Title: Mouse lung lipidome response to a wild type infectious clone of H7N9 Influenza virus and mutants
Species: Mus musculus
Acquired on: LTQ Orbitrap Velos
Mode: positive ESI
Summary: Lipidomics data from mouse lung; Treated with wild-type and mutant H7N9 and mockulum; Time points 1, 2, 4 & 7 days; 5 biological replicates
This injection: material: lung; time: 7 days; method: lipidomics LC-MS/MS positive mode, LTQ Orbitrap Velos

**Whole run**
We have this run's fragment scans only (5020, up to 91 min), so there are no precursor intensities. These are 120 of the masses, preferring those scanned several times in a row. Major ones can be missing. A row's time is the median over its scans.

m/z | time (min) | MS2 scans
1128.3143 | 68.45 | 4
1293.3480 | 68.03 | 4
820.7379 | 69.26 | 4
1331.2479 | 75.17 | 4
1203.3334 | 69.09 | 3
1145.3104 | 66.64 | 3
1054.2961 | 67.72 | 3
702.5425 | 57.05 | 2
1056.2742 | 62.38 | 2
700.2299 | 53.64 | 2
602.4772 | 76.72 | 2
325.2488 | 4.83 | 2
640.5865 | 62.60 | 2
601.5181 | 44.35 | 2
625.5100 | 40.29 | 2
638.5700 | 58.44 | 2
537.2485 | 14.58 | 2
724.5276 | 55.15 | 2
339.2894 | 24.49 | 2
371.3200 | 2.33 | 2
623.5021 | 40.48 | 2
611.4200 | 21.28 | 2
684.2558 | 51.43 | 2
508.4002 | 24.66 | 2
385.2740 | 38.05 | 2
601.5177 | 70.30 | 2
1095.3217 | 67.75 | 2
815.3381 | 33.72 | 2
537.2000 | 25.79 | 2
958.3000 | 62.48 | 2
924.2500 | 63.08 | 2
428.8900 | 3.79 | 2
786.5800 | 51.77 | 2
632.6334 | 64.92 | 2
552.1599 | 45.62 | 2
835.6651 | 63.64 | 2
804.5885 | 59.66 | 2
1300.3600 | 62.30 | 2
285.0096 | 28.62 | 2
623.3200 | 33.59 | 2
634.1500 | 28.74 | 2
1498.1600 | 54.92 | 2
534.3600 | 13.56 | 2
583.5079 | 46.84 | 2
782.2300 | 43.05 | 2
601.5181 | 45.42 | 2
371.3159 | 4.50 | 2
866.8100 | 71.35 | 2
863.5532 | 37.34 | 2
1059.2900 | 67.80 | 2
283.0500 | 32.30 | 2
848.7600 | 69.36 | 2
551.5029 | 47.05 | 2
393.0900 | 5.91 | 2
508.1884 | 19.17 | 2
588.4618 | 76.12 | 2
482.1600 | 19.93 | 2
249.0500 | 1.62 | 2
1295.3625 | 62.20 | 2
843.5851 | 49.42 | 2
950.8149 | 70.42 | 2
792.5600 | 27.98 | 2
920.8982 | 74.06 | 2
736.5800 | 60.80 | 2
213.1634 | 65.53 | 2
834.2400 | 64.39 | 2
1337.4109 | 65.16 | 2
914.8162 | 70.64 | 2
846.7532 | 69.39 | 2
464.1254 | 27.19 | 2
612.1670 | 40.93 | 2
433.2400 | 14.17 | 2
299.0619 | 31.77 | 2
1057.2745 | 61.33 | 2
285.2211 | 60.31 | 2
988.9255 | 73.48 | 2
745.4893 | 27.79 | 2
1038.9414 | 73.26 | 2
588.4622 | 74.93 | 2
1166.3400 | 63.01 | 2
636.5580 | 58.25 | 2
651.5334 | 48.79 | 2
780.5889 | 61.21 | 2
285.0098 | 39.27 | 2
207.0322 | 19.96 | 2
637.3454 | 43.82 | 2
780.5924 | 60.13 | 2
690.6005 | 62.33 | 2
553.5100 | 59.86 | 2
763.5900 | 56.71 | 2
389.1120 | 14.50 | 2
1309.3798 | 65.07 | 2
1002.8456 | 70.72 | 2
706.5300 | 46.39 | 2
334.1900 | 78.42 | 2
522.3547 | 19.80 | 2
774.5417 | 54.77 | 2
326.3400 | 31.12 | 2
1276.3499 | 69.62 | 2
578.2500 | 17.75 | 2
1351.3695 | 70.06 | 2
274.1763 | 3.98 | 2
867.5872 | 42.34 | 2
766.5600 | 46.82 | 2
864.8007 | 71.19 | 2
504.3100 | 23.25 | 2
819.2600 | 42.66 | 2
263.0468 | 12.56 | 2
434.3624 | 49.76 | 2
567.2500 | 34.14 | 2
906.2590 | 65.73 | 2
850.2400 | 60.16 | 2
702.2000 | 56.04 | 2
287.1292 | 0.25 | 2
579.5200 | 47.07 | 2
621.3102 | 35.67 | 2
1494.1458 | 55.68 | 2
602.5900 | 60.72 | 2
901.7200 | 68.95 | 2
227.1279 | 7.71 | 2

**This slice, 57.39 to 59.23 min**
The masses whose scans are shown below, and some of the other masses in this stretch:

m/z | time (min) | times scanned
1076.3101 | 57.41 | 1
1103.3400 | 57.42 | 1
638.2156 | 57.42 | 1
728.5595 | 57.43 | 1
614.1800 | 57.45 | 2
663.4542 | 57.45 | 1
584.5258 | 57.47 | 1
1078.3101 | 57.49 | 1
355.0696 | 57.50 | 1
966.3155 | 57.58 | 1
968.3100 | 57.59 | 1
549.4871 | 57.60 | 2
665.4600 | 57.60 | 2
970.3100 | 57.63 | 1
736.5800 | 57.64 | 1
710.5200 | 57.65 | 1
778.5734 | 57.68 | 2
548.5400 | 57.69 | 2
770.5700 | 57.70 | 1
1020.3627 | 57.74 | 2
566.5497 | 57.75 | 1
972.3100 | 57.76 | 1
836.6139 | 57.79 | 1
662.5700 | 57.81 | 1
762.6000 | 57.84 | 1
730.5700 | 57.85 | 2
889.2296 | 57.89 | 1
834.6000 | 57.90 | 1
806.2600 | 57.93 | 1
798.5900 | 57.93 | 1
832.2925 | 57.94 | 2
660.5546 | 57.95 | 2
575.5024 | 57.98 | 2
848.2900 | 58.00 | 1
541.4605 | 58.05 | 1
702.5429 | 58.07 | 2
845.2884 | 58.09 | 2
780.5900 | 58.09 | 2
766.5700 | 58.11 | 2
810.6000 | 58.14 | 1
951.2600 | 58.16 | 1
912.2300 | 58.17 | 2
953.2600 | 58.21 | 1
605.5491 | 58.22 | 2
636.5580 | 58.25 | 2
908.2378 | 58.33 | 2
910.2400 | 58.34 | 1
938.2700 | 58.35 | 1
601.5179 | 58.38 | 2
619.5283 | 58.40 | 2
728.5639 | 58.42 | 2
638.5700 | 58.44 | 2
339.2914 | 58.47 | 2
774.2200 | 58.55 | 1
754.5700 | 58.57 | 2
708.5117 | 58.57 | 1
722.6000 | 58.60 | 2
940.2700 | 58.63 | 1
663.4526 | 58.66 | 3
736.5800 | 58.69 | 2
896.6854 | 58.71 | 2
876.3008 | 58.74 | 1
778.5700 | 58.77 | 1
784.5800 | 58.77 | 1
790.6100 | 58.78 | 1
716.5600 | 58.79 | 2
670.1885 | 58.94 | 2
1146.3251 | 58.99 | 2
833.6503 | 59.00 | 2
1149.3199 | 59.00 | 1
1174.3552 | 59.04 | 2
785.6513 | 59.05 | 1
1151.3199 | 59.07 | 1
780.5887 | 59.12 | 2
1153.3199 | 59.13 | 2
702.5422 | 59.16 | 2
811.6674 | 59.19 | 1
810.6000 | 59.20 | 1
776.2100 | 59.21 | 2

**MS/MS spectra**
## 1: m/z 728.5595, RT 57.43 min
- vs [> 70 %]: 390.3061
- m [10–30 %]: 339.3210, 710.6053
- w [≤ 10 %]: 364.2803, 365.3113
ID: Ion formula probably C41H79NO7P+. Likely class: Glycerophospholipids. A better scan would help confirm this.

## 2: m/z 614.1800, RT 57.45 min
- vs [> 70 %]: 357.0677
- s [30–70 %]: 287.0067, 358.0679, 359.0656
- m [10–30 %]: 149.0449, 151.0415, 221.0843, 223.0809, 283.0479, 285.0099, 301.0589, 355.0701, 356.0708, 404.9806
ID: Formula candidates: C29H32N3O10S+ 0.10. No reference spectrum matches.

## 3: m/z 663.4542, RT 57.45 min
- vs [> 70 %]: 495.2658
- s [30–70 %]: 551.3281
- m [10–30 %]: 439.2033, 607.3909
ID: [M+H]+ of C42H63O4P, probably Tris(2,4-di-tert-butylphenyl)phosphate, CC(C)(C)c1ccc(OP(=O)(Oc2ccc(C(C)(C)C)cc2C(C)(C)C)Oc2ccc(C(C)(C)C)cc2C(C)(C)C)c(C(C)(C)C)c1.
Peaks:
  607.3909 C38H56O4P+ (loss of C4H8)
  551.3281 C34H48O4P+
  495.2658 C30H40O4P+
  439.2033 C26H32O4P+
Chance of each structure for C42H63O4P [M+H]+:
  80% Tris(2,4-di-tert-butylphenyl)phosphate, CC(C)(C)c1ccc(OP(=O)(Oc2ccc(C(C)(C)C)cc2C(C)(C)C)Oc2ccc(C(C)(C)C)cc2C(C)(C)C)c(C(C)(C)C)c1
  4% tris(3,5-ditert-butylphenyl) phosphate, CC(C)(C)c1cc(OP(=O)(Oc2cc(C(C)(C)C)cc(C(C)(C)C)c2)Oc2cc(C(C)(C)C)cc(C(C)(C)C)c2)cc(C(C)(C)C)c1
  16% none of these

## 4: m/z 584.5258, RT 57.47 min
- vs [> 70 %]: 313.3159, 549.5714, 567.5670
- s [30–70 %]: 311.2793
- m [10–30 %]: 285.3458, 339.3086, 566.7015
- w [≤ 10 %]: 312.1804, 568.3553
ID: Ion formula probably C35H70NO5+. Much of the strong signal is not assigned to this ion.

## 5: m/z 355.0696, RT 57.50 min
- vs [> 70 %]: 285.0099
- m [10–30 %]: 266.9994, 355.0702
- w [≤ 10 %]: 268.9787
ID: Likely siloxane background ion.

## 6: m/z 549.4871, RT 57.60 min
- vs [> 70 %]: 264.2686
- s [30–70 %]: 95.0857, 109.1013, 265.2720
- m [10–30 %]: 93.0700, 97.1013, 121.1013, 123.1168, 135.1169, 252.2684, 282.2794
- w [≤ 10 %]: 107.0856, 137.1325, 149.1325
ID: Ion formula probably C35H65O4+. A better scan would help confirm this.
Peaks:
  149.1325 C11H17+
  137.1325 C10H17+
  135.1169 C10H15+
  123.1168 C9H15+
  121.1013 C9H13+
  109.1013 C8H13+
  107.0856 C8H11+
  97.1013 C7H13+
  95.0857 C7H11+
  93.0700 C7H9+

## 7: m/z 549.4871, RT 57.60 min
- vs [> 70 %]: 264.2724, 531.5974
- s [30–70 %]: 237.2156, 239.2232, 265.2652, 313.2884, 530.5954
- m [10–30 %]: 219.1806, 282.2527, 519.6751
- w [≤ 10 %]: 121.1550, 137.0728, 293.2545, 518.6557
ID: The ion is C35H65O4+. A better scan would help confirm this. Much of the strong signal is not assigned to this ion.

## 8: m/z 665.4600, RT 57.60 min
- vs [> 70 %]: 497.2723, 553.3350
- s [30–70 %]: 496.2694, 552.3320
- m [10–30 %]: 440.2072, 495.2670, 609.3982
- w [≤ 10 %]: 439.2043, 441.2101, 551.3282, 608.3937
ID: Ion formula probably C42H64O4P+. What was isolated is the M+2 isotope of that ion.

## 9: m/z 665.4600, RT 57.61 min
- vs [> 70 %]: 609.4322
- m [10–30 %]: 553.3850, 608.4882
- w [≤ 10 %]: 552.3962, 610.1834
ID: Ion formula probably C42H64O4P+. What was isolated is the M+2 isotope of that ion.

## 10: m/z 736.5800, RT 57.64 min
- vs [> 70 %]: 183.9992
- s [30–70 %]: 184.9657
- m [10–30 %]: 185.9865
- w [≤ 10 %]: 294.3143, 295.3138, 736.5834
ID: Ion formula probably C40H83NO8P+. A better scan would help confirm this.

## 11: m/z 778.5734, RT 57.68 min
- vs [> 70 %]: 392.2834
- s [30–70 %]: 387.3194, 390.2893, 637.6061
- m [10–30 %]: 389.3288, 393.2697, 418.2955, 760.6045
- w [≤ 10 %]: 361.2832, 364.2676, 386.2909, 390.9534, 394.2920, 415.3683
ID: Ion formula probably C45H81NO7P+. A better scan would help confirm this.
Peaks:
  418.2955 C25H40NO4+
  389.3288 C25H43NO2+•

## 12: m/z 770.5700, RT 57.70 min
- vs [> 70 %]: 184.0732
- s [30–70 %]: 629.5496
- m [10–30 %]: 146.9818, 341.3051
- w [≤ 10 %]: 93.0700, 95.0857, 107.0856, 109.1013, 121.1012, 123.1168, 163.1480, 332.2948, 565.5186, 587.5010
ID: The ion is C43H81NO8P+.
Peaks:
  629.5496 C41H73O4+
  587.5010 C38H67O4+
  565.5186 C36H69O4+
  341.3051 C21H41O3+
  184.0732 C5H15NO4P+
  121.1012 C9H13+
  109.1013 C8H13+
  95.0857 C7H11+
  93.0700 C7H9+

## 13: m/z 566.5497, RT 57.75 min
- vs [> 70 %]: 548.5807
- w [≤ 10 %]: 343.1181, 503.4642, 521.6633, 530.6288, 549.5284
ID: Ion formula probably C36H72NO3+. A better scan would help confirm this. Much of the strong signal is not assigned to this ion.

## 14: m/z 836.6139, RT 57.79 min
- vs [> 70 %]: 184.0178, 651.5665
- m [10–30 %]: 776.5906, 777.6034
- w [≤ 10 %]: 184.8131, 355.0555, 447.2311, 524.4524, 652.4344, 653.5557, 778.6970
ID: Likely the lipid PC 38:2 (C46H88NO8P, [M+Na]+). Another ion of the same compound would help confirm this.
Peaks:
  776.5906 C44H84NNaO6P+ (loss of C2H4O2)
  652.4344 C34H64NNaO7P+

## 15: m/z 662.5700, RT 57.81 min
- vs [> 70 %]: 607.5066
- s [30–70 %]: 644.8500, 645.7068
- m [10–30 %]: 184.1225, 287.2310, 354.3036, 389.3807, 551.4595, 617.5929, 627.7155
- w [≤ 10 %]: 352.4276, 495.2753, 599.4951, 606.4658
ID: Ion formula probably C41H76NO5+. A better scan would help confirm this. Much of the strong signal is not assigned to this ion.

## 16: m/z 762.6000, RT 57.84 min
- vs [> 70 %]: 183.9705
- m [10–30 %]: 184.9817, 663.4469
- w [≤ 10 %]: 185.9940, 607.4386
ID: Ion formula probably C42H85NO8P+. A better scan would help confirm this. Much of the strong signal is not assigned to this ion.

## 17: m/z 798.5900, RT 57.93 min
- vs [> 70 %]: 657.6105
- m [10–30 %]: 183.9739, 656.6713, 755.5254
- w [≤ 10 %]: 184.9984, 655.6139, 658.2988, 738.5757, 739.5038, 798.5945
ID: Ion formula probably C45H83NO8P+. What was isolated is the M+2 isotope of that ion.

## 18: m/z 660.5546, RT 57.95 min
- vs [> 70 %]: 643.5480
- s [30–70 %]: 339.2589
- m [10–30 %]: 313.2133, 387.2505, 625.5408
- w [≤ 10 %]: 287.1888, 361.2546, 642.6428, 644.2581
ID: Ion formula probably C41H74NO5+. A better scan would help confirm this.

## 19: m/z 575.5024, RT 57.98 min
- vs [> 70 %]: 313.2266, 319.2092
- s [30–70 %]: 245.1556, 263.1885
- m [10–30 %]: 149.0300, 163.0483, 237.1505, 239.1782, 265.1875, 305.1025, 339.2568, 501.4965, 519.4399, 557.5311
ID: The ion is C37H67O4+. A better scan would help confirm this. Much of the strong signal is not assigned to this ion.

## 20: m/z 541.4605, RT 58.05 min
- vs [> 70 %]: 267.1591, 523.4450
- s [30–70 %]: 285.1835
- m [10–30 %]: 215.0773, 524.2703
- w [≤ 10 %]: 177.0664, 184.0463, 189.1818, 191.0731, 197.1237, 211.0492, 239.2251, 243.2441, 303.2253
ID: The ion is C36H61O3+. A better scan would help confirm this.

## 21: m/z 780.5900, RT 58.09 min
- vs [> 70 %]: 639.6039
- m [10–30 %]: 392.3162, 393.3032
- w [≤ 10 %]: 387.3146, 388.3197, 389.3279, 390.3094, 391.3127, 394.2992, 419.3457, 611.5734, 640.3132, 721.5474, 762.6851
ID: Ion formula probably C45H83NO7P+. A better scan would help confirm this.

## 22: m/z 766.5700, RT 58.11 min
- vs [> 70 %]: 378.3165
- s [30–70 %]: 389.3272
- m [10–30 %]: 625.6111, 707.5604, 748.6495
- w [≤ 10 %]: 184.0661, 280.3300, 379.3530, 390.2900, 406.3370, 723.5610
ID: The ion is C44H81NO7P+. A better scan would help confirm this.
Peaks:
  707.5604 C42H78NO5P+•
  378.3165 C27H40N+

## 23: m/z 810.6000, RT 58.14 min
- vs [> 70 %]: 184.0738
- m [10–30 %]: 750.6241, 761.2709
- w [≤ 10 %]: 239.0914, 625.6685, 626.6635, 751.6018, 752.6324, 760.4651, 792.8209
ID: phosphatidylcholine; PC 38:4; C46H84NO8P; [M+H]+. Sum composition; the individual chains are not resolved.
Peaks:
  751.6018 C45H84O6P+ (loss of CHNO2)
  184.0738 C5H15NO4P+

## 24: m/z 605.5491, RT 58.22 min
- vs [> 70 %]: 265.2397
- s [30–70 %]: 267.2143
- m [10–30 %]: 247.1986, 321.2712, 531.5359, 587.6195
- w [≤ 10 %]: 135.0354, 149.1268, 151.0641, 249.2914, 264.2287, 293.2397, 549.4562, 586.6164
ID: The ion is C39H73O4+. A better scan would help confirm this.

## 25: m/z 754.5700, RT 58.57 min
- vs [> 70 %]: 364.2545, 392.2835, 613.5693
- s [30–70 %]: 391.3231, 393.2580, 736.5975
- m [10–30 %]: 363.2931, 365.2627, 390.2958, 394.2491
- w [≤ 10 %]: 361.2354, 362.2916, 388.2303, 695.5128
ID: Ion formula probably C43H81NO7P+. A better scan would help confirm this.
Peaks:
  613.5693 C38H78O3P+
  394.2491 C22H37NO3P+
  393.2580 C30H33+
  363.2931 C26H37N+•

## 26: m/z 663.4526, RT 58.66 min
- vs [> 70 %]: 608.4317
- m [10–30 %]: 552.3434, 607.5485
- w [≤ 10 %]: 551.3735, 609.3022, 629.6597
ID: The ion is C42H64O4P+. A better scan would help confirm this.

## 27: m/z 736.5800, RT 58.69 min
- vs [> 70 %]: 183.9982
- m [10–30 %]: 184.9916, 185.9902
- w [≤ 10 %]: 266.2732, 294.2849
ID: Ion formula probably C40H83NO8P+. A better scan would help confirm this. Much of the strong signal is not assigned to this ion.

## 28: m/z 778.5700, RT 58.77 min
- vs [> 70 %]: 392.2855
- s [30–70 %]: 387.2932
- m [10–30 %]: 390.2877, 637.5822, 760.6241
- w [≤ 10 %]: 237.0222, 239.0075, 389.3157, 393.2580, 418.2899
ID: Ion formula probably C45H81NO7P+. A better scan would help confirm this.
Peaks:
  393.2580 C30H33+
  387.2932 C28H37N+•

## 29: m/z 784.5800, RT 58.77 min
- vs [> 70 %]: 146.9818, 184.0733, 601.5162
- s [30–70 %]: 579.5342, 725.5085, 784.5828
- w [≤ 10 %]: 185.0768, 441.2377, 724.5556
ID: Ion formula probably C42H84NNaO8P+.
Peaks:
  784.5828 C42H84NNaO8P+ precursor
  725.5085 C39H75NaO8P+ (loss of C3H9N)
  601.5162 C37H70NaO4+
  441.2377 C21H39NaO6P+
  146.9818 C2H5NaO4P+

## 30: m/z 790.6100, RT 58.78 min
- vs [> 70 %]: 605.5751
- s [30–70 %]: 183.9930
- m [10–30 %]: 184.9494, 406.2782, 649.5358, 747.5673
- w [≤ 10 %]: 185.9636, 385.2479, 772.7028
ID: Ion formula probably C45H86NNaO6P+. Another ion of the same compound would help confirm this.
Peaks:
  747.5673 C43H81NaO6P+ (loss of C2H5N)
  385.2479 C19H39NaO4P+
  184.9494 C3HNNaO5P+•

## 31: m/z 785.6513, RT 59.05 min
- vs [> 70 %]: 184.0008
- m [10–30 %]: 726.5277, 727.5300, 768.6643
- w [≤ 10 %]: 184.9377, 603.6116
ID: Likely the lipid SM 40:2;O2 (C45H89N2O6P, [M+H]+). A better scan would help confirm this.
Peaks:
  184.0008 C3H7NO6P+

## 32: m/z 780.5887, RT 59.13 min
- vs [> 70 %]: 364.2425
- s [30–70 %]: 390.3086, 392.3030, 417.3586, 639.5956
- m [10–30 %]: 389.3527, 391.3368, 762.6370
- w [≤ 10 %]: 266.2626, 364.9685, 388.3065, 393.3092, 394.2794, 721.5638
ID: Ion formula probably C45H83NO7P+.

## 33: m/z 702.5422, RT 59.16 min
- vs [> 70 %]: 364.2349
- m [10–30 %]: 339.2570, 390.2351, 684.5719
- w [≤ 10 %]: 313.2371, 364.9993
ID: The ion is C39H77NO7P+. A better scan would help confirm this.

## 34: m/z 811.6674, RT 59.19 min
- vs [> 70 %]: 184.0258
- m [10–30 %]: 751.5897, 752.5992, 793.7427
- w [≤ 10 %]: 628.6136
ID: Ion formula probably C47H92N2O6P+. Another ion of the same compound would help confirm this.

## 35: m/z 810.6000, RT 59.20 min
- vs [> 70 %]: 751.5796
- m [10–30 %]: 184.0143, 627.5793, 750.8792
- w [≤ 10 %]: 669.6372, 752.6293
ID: Ion formula probably C46H85NO8P+. A better scan would help confirm this. Much of the strong signal is not assigned to this ion.

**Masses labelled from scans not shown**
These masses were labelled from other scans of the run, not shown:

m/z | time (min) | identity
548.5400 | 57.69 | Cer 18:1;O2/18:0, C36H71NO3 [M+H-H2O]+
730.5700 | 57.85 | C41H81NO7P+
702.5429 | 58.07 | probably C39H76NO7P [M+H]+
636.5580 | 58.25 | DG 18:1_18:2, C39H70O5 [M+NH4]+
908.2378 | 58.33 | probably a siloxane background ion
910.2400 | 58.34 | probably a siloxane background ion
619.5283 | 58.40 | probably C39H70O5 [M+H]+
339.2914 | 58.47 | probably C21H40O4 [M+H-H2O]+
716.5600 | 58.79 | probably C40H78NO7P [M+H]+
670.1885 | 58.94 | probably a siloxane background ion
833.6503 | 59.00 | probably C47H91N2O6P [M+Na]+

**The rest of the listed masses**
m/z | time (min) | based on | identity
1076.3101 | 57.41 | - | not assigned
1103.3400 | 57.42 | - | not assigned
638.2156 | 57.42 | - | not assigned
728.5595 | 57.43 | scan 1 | tentatively C41H79NO7P+
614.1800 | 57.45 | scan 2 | not assigned
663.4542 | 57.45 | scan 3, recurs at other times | likely Tris(2,4-di-tert-butylphenyl)phosphate, C42H63O4P [M+H]+, usually a lab contaminant (perhaps background, or a peak's tail)
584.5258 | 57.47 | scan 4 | tentatively C35H70NO5+ (the spectrum may be mixed)
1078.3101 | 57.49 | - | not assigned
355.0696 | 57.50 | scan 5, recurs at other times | probably a siloxane background ion (perhaps background, or a peak's tail)
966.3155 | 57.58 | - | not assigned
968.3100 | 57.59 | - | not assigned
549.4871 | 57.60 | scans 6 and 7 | tentatively C35H65O4+
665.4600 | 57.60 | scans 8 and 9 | perhaps an isotope peak of C42H64O4P+
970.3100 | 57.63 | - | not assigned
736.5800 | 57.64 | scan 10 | tentatively C40H83NO8P+
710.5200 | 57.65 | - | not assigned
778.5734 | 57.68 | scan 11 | tentatively C45H81NO7P+
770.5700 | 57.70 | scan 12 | C43H81NO8P+
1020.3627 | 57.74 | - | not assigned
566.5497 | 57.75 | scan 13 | tentatively C36H72NO3+ (the spectrum may be mixed)
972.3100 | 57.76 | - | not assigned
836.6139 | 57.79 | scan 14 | likely PC 38:2, C46H88NO8P [M+Na]+
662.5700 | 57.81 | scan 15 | tentatively C41H76NO5+ (the spectrum may be mixed)
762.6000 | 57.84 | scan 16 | tentatively C42H85NO8P+ (the spectrum may be mixed)
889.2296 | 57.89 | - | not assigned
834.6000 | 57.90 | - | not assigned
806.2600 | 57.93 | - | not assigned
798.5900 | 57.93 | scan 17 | perhaps an isotope peak of C45H83NO8P+
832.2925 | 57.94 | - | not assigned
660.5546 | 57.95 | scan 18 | tentatively C41H74NO5+
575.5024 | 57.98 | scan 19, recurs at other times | probably C37H67O4+ (the spectrum may be mixed) (perhaps background, or a peak's tail)
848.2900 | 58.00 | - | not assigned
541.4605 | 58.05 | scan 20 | probably C36H61O3+
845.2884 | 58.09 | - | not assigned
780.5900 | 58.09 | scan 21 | tentatively C45H83NO7P+
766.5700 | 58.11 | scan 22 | probably C44H81NO7P+
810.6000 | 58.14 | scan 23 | PC 38:4, C46H84NO8P [M+H]+
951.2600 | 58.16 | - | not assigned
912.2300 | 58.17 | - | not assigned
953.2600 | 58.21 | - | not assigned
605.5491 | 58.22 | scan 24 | probably C39H73O4+
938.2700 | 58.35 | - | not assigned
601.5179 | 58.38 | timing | probably [M+H-H2O]+ of the molecule that gives 619.5283 (C39H70O5)
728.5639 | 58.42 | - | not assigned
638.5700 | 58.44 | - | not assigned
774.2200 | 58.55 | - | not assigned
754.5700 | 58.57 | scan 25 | tentatively C43H81NO7P+
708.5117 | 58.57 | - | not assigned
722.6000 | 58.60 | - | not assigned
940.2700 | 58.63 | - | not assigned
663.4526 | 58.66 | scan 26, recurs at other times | probably C42H64O4P+ (perhaps background, or a peak's tail)
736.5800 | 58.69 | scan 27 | tentatively C40H83NO8P+ (the spectrum may be mixed)
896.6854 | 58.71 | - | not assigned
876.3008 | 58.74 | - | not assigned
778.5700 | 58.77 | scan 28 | tentatively C45H81NO7P+
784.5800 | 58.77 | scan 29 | tentatively C42H84NNaO8P+
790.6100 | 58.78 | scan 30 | tentatively C45H86NNaO6P+
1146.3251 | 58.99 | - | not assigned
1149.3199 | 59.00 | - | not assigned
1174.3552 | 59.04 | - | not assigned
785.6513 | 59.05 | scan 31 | likely SM 40:2;O2, C45H89N2O6P [M+H]+
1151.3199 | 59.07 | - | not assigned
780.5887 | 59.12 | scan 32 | tentatively C45H83NO7P+
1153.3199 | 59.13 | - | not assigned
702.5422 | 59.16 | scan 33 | probably C39H77NO7P+
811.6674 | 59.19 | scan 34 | tentatively C47H92N2O6P+
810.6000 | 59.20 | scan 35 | tentatively C46H85NO8P+ (the spectrum may be mixed)
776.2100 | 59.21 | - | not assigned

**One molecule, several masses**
- At 58.40 min, 2 masses probably come from one molecule, C39H70O5: 619.5283 [M+H]+ and 601.5179 [M+H-H2O]+.